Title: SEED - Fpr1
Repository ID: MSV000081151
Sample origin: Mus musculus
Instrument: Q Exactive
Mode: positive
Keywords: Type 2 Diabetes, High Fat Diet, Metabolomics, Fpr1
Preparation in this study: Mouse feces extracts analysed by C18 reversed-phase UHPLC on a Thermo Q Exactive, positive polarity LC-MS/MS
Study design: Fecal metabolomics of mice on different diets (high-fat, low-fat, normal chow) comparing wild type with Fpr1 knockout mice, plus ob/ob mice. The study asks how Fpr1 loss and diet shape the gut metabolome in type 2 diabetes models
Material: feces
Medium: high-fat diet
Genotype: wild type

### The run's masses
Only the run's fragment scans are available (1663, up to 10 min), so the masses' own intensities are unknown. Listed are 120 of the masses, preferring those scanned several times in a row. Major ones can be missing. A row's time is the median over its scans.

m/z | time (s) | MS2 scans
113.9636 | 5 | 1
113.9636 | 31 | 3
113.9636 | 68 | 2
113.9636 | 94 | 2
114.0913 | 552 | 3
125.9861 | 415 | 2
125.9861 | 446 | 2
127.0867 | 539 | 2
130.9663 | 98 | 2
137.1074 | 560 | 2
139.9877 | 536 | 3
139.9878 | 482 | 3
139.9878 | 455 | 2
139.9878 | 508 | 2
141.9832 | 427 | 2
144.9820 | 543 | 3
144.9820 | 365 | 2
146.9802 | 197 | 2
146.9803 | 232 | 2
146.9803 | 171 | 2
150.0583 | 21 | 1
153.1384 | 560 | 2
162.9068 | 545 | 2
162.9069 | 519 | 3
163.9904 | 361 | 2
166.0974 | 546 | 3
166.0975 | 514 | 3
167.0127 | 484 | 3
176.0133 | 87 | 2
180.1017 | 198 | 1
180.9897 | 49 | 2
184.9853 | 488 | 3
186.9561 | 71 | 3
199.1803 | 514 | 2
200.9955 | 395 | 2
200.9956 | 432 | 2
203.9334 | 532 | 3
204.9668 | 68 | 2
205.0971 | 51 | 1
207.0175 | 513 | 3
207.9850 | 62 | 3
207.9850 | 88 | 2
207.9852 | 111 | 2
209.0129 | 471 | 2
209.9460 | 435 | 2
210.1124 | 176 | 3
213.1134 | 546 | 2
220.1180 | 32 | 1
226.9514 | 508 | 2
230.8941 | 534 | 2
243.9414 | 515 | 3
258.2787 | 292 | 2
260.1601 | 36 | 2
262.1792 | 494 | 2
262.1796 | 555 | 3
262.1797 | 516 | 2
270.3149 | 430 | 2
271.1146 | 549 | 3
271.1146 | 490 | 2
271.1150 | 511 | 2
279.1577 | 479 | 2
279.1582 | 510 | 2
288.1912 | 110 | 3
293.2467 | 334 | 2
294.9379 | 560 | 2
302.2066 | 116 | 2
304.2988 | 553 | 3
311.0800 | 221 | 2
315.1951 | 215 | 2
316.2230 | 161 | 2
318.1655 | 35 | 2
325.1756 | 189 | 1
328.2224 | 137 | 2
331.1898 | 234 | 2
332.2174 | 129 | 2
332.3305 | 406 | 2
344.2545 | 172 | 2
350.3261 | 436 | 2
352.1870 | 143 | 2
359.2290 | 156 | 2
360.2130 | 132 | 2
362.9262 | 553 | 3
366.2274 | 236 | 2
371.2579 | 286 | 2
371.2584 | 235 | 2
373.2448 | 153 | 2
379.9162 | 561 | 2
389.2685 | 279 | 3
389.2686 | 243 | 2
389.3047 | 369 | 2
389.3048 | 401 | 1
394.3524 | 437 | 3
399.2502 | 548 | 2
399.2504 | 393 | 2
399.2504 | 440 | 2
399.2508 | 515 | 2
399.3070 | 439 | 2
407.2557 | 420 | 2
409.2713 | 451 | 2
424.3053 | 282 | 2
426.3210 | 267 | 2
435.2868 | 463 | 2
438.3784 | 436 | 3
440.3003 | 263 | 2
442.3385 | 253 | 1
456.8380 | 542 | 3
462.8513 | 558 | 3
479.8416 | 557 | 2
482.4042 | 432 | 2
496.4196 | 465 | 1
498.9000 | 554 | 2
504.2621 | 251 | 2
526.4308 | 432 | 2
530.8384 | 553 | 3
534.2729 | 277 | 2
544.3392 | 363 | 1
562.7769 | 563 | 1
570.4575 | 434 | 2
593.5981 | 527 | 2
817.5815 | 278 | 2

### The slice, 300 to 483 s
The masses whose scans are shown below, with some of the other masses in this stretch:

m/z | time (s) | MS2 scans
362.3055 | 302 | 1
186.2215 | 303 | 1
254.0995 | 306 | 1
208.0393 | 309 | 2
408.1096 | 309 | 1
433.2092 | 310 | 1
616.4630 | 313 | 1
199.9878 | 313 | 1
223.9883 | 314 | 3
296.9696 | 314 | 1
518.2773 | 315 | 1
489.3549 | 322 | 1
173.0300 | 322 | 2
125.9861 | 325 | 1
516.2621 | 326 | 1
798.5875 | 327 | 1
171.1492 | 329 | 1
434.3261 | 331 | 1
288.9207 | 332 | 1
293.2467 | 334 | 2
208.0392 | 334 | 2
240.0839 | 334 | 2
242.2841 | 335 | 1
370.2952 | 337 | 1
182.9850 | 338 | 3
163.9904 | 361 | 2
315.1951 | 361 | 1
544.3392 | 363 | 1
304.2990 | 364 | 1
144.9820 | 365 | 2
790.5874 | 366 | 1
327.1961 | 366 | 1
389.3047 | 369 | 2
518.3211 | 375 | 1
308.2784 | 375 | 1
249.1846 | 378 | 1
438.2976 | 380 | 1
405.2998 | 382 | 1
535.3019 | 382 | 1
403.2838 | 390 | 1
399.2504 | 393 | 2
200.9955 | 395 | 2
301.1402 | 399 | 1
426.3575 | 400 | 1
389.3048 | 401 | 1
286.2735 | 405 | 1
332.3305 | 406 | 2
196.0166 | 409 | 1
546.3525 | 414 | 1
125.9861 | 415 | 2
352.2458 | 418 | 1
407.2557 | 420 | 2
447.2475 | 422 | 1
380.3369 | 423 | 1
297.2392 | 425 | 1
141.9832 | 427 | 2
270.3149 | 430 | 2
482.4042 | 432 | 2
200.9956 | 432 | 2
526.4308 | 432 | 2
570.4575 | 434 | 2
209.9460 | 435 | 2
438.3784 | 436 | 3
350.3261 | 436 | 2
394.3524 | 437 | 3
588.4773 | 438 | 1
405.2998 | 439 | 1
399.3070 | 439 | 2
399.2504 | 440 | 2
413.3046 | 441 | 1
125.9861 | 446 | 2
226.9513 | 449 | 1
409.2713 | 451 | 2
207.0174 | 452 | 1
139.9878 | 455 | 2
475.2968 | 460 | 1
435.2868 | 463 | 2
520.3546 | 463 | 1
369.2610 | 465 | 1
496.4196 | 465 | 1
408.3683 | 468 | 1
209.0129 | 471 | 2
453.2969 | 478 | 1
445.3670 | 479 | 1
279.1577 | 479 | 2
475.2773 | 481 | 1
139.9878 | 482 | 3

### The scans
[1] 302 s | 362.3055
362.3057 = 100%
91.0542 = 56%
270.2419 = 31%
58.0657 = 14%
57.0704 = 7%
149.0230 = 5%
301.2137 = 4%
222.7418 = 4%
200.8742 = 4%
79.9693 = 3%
[M]+ of C23H40NO2; probably C[N+](C)(CCCCCCCCCCCCCC(=O)O)Cc1ccccc1 or a near isomer. Estimated probability 0.73.

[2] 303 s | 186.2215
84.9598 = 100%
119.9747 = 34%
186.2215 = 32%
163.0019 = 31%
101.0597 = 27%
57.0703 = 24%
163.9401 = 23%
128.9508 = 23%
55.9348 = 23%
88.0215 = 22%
The ion is C12H28N+. Some main peaks are unassigned, so the spectrum may be mixed.

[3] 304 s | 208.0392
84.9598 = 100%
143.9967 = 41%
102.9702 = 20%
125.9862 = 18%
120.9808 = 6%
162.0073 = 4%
Reads as calcium adduct ion (CaC7H10N3O2+). Estimated probability 0.80.

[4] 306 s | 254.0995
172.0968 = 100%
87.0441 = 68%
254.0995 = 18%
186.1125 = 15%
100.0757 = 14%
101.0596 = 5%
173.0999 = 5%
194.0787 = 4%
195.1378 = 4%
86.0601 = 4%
Tentatively 2-[acetyl(2-acetyloxyethyl)amino]ethyl acetate, CC(=O)OCCN(CCOC(C)=O)C(C)=O (C10H17NO5, [M+Na]+). Estimated probability 0.64.
Possible structures for C10H17NO5 [M+Na]+ (probability): 2-[acetyl(2-acetyloxyethyl)amino]ethyl acetate, CC(=O)OCCN(CCOC(C)=O)C(C)=O (64%); other (36%)

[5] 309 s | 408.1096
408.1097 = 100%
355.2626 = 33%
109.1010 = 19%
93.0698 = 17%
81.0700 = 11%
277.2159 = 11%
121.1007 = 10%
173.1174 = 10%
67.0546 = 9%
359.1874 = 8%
The ion is C18H19N5NaO3S+. Another ion of the same compound would help confirm this.

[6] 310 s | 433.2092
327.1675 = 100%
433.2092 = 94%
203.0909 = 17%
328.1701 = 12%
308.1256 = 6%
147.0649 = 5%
Best ion formula, uncertain: C24H30N2NaO4+. Estimated probability 0.65.

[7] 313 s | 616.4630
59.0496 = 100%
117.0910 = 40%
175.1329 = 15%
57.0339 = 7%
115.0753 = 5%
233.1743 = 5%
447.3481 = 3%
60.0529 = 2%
Likely PPG (10), CC(O)COC(C)COC(C)COC(C)COC(C)COC(C)COC(C)COC(C)COC(C)COC(C)CO (C30H62O11, [M+NH4]+). Estimated probability 0.81.
Possible structures for C30H62O11 [M+NH4]+ (probability): PPG (10), CC(O)COC(C)COC(C)COC(C)COC(C)COC(C)COC(C)COC(C)COC(C)COC(C)CO (81%); CC(O)COC(C)COC(C)COC(C)COC(C)COCC(C)OCC(C)OCC(C)OCC(C)OCC(C)O (6%); other (13%)

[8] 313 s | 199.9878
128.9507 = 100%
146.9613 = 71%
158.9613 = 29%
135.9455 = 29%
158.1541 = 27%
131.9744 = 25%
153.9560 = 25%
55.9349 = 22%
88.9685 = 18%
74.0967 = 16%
Reads as inorganic or metal-containing ion. Estimated probability 0.80.

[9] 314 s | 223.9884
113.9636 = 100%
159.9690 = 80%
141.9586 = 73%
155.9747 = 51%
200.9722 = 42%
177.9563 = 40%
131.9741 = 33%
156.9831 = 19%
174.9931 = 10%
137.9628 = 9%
Reads as inorganic or metal-containing ion. Estimated probability 0.80.

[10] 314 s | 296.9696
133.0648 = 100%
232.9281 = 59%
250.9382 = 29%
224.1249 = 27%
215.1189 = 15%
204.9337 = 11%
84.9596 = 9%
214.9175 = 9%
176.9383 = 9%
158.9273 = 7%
Reads as inorganic or metal-containing ion. This scan alone may not settle the call. Estimated probability 0.77.

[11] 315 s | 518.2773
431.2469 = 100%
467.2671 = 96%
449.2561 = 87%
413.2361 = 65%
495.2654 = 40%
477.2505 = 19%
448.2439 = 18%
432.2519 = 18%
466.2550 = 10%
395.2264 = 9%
Formula candidates: C25H44NO8S+ 0.29.

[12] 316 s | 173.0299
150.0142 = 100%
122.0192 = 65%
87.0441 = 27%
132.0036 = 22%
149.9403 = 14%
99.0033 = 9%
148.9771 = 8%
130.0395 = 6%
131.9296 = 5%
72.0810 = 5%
No confident match or formula.

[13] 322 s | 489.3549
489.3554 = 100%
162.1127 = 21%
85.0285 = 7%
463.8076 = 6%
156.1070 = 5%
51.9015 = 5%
Fragments with one fitting formula: 162.1127 C7H16NO3+, 85.0285 C4H5O2+.

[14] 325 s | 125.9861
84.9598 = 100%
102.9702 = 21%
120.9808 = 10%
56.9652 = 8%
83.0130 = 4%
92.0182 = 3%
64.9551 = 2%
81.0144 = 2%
Reads as calcium adduct ion (CaC3H4NO2+). Estimated probability 0.65.

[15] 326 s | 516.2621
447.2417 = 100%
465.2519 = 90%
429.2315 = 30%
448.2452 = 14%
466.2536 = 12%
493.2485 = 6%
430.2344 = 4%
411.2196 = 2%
Formula candidates: C25H42NO8S+ 0.85.

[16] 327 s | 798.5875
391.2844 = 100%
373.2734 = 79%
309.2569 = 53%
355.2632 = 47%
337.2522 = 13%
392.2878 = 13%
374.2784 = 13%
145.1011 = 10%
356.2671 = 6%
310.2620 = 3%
[2M+NH4]+ of C24H38O4; probably 12-Ketolithocholic acid, CC(CCC(=O)O)C1CCC2C3CCC4CC(O)CCC4(C)C3CC(=O)C12C or a near isomer. Estimated probability 0.76. Likely class: Steroids and steroid derivatives. Another ion of the same compound would help confirm this.

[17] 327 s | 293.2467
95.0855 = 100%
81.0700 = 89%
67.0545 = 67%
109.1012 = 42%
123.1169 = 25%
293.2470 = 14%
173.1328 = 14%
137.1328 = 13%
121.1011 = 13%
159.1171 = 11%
A weak lead: FA 18:3 methyl ester, C19H32O2, [M+H]+. Estimated probability 0.84.

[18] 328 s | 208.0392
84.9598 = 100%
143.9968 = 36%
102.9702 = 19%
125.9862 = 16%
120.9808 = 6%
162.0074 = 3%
Reads as calcium adduct ion (CaC7H10N3O2+). Estimated probability 0.80.

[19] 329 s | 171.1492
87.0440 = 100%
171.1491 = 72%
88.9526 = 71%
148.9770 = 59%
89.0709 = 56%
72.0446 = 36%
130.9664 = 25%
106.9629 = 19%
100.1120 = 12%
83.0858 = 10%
Likely formula C9H18N2O ([M+H]+, ion C9H19N2O+). Some main peaks are unassigned, so the spectrum may be mixed.

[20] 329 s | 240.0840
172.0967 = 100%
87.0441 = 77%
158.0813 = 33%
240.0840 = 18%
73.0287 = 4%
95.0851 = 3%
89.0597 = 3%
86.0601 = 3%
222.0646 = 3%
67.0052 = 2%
Best ion formula, uncertain: C9H15NNaO5+. Another ion of the same compound would help confirm this. Estimated probability 0.84.

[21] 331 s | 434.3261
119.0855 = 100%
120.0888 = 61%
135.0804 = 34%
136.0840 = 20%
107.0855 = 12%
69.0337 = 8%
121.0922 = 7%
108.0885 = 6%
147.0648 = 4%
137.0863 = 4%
Best ion formula, uncertain: C26H44NO4+. Another ion of the same compound would help confirm this. Estimated probability 0.84.

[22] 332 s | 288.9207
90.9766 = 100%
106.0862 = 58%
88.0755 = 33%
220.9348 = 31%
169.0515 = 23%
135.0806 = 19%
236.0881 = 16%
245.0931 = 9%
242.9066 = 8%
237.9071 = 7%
Reads as inorganic or metal-containing ion. Estimated probability 0.80.

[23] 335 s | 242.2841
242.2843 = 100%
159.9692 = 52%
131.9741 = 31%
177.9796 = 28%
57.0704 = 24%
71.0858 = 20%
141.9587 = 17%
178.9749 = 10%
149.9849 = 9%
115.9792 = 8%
The ion is C16H36N+.

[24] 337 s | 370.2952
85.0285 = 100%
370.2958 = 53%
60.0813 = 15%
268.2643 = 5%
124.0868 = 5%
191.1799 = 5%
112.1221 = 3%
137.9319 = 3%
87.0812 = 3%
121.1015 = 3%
Likely formula C21H40NO4 ([M]+, ion C21H40NO4+). Estimated probability 0.86.

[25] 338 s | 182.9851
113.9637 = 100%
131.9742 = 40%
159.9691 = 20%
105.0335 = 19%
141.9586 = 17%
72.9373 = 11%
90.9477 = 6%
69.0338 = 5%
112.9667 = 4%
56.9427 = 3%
Reads as inorganic or metal-containing ion. Estimated probability 0.80.

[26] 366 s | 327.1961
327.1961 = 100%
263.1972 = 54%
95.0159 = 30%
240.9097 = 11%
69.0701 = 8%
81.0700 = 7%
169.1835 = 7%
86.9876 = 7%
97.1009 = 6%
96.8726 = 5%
Fragments with one fitting formula: 97.1009 C7H13+, 81.0700 C6H9+, 69.0701 C5H9+.

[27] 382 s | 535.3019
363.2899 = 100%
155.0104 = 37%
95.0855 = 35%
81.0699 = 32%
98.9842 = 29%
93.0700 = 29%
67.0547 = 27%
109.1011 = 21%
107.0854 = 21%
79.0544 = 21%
Fragments with one fitting formula: 109.1011 C8H13+, 95.0855 C7H11+, 93.0700 C7H9+, 81.0699 C6H9+, 67.0547 C5H7+. Formula candidates: C26H48O9P+ 0.23.

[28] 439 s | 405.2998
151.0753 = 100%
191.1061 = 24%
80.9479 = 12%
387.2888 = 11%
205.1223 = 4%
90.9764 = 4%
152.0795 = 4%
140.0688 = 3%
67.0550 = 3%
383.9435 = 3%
Mass differences fit H2O to 387.2888. [M+H]+ of C25H40O4; probably 11'-Carboxy-gamma-chromanol, Cc1c(O)cc2c(c1C)OC(C)(CCCC(C)CCCC(C)CCC(=O)O)CC2 or a near isomer. Estimated probability 0.71.

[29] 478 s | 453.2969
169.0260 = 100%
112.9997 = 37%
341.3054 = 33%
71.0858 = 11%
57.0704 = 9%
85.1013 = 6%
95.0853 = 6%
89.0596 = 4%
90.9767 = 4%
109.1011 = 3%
[M+H]+ of C22H45O7P; a weak lead is CCCCCCCCCCCCCCCCCC(=O)OCC(O)COP(=O)(O)OC or something close to it. Estimated probability 0.65.

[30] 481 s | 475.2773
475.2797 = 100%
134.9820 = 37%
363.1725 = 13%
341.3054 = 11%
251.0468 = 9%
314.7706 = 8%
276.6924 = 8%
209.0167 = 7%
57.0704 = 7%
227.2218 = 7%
Comes out with scan 29, and the two masses fit one molecule, C22H45O7P, as [M+H]+ there and [M+Na]+ here. [M+Na]+ of C22H45O7P; a weak lead is CCCCCCCCCCCCCCCCCC(=O)OCC(O)COP(=O)(O)OC or something close to it. Estimated probability 0.55.

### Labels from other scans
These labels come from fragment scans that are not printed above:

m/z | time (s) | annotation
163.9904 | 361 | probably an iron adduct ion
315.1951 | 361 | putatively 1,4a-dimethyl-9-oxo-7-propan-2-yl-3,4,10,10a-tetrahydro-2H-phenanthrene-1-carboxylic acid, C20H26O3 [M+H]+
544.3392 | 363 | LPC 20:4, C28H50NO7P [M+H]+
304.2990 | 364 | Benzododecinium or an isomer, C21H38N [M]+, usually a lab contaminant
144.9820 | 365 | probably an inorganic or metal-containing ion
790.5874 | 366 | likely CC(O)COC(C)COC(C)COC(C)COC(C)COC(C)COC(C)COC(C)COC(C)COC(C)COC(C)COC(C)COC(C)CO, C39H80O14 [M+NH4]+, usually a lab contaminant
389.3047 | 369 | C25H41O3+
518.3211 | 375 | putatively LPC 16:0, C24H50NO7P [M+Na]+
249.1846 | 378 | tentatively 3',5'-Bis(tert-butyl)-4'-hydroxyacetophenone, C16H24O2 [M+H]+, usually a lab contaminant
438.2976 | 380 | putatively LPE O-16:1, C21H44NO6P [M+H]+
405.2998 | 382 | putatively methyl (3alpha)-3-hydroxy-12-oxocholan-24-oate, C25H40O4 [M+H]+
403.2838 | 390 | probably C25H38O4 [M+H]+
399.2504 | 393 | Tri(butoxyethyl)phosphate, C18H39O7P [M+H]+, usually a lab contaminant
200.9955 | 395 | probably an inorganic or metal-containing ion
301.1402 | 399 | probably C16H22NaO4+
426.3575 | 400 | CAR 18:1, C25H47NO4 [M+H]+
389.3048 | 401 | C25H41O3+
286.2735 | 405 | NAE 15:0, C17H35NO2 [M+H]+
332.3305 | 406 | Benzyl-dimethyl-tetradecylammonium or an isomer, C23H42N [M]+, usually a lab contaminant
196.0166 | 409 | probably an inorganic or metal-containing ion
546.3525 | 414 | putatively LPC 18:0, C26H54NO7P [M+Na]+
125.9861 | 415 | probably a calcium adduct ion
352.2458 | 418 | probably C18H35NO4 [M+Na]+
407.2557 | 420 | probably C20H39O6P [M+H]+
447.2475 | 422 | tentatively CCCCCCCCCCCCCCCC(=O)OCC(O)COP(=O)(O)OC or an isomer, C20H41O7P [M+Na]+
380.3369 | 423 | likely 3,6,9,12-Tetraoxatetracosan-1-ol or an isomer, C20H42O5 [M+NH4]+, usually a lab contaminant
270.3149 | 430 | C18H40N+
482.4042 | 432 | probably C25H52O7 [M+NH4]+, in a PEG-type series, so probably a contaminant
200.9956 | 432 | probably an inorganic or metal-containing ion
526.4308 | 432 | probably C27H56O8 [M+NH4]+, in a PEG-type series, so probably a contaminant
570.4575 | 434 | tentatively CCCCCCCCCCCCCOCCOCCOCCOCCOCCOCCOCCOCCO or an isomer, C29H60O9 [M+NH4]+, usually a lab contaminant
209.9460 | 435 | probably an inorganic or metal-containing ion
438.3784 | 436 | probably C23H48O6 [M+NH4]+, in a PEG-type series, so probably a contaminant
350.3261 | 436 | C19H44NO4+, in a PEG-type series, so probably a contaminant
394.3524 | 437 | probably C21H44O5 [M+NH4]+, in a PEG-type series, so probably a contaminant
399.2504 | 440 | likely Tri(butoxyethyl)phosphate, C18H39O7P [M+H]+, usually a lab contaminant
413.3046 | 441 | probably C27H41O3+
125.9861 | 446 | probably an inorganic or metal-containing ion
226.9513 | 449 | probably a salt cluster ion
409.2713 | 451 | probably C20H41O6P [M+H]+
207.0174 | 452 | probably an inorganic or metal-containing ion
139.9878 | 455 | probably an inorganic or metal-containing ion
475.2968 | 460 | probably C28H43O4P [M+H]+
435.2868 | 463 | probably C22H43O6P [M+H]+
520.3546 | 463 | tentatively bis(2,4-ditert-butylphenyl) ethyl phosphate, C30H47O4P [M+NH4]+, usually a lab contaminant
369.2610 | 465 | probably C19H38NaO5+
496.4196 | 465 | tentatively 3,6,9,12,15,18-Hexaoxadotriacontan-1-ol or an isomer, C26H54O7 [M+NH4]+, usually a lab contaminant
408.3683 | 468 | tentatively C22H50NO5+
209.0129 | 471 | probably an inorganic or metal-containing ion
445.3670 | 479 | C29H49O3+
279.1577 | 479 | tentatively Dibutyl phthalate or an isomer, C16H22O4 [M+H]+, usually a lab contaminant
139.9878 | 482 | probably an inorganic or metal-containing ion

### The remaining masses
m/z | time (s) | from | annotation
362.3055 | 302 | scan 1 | likely C[N+](C)(CCCCCCCCCCCCCC(=O)O)Cc1ccccc1 or an isomer, C23H40NO2 [M]+
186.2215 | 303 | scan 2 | probably C12H28N+ (the spectrum may be mixed)
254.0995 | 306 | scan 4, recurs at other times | tentatively 2-[acetyl(2-acetyloxyethyl)amino]ethyl acetate, C10H17NO5 [M+Na]+, usually a lab contaminant (perhaps background, or a peak's tail)
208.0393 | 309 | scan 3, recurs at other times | probably a calcium adduct ion (perhaps background, or a peak's tail)
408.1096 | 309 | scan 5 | probably C18H19N5NaO3S+
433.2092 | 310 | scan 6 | tentatively C24H30N2NaO4+
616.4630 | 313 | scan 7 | likely PPG (10), C30H62O11 [M+NH4]+, usually a lab contaminant
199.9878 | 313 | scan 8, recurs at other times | probably an inorganic or metal-containing ion (perhaps background, or a peak's tail)
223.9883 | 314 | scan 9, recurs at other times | probably an inorganic or metal-containing ion (perhaps background, or a peak's tail)
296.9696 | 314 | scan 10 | probably an inorganic or metal-containing ion
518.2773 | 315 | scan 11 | not assigned
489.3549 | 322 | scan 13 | not assigned
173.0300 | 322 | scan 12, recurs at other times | not assigned (perhaps background, or a peak's tail)
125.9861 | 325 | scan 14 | probably a calcium adduct ion
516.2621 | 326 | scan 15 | not assigned
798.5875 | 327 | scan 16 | likely 12-Ketolithocholic acid or an isomer, C24H38O4 [2M+NH4]+
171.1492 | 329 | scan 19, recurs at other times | probably C9H18N2O [M+H]+ (the spectrum may be mixed) (perhaps background, or a peak's tail)
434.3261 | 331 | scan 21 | tentatively C26H44NO4+
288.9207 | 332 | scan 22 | probably an inorganic or metal-containing ion
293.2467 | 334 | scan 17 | tentatively FA 18:3 methyl ester, C19H32O2 [M+H]+
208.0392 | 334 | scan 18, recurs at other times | probably a calcium adduct ion (perhaps background, or a peak's tail)
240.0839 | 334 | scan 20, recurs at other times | tentatively C9H15NNaO5+ (perhaps background, or a peak's tail)
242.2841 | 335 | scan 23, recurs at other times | probably C16H36N+ (perhaps background, or a peak's tail)
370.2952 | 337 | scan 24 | probably C21H40NO4 [M]+
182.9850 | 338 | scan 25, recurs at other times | probably an inorganic or metal-containing ion (perhaps background, or a peak's tail)
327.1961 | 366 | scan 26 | not assigned
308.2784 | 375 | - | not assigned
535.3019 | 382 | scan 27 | not assigned
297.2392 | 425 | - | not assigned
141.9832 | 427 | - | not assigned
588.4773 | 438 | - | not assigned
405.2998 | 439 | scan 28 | likely 11'-Carboxy-gamma-chromanol or an isomer, C25H40O4 [M+H]+
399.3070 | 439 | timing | probably [M+Na]+ of the molecule that gives 394.3524 (C21H44O5), in a PEG-type series, so probably a contaminant
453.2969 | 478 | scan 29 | tentatively CCCCCCCCCCCCCCCCCC(=O)OCC(O)COP(=O)(O)OC or an isomer, C22H45O7P [M+H]+
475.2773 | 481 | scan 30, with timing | probably [M+Na]+ of the molecule that gives 453.2969 (tentatively CCCCCCCCCCCCCCCCCC(=O)OCC(O)COP(=O)(O)OC or an isomer)

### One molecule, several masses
- At 437 s, 2 masses probably come from one molecule, C21H44O5, in a PEG-type series, so probably a contaminant: 394.3524 [M+NH4]+ and 399.3070 [M+Na]+.
- At 478 s, 2 masses probably come from one molecule, tentatively CCCCCCCCCCCCCCCCCC(=O)OCC(O)COP(=O)(O)OC or an isomer (C22H45O7P): 453.2969 [M+H]+ and 475.2773 [M+Na]+.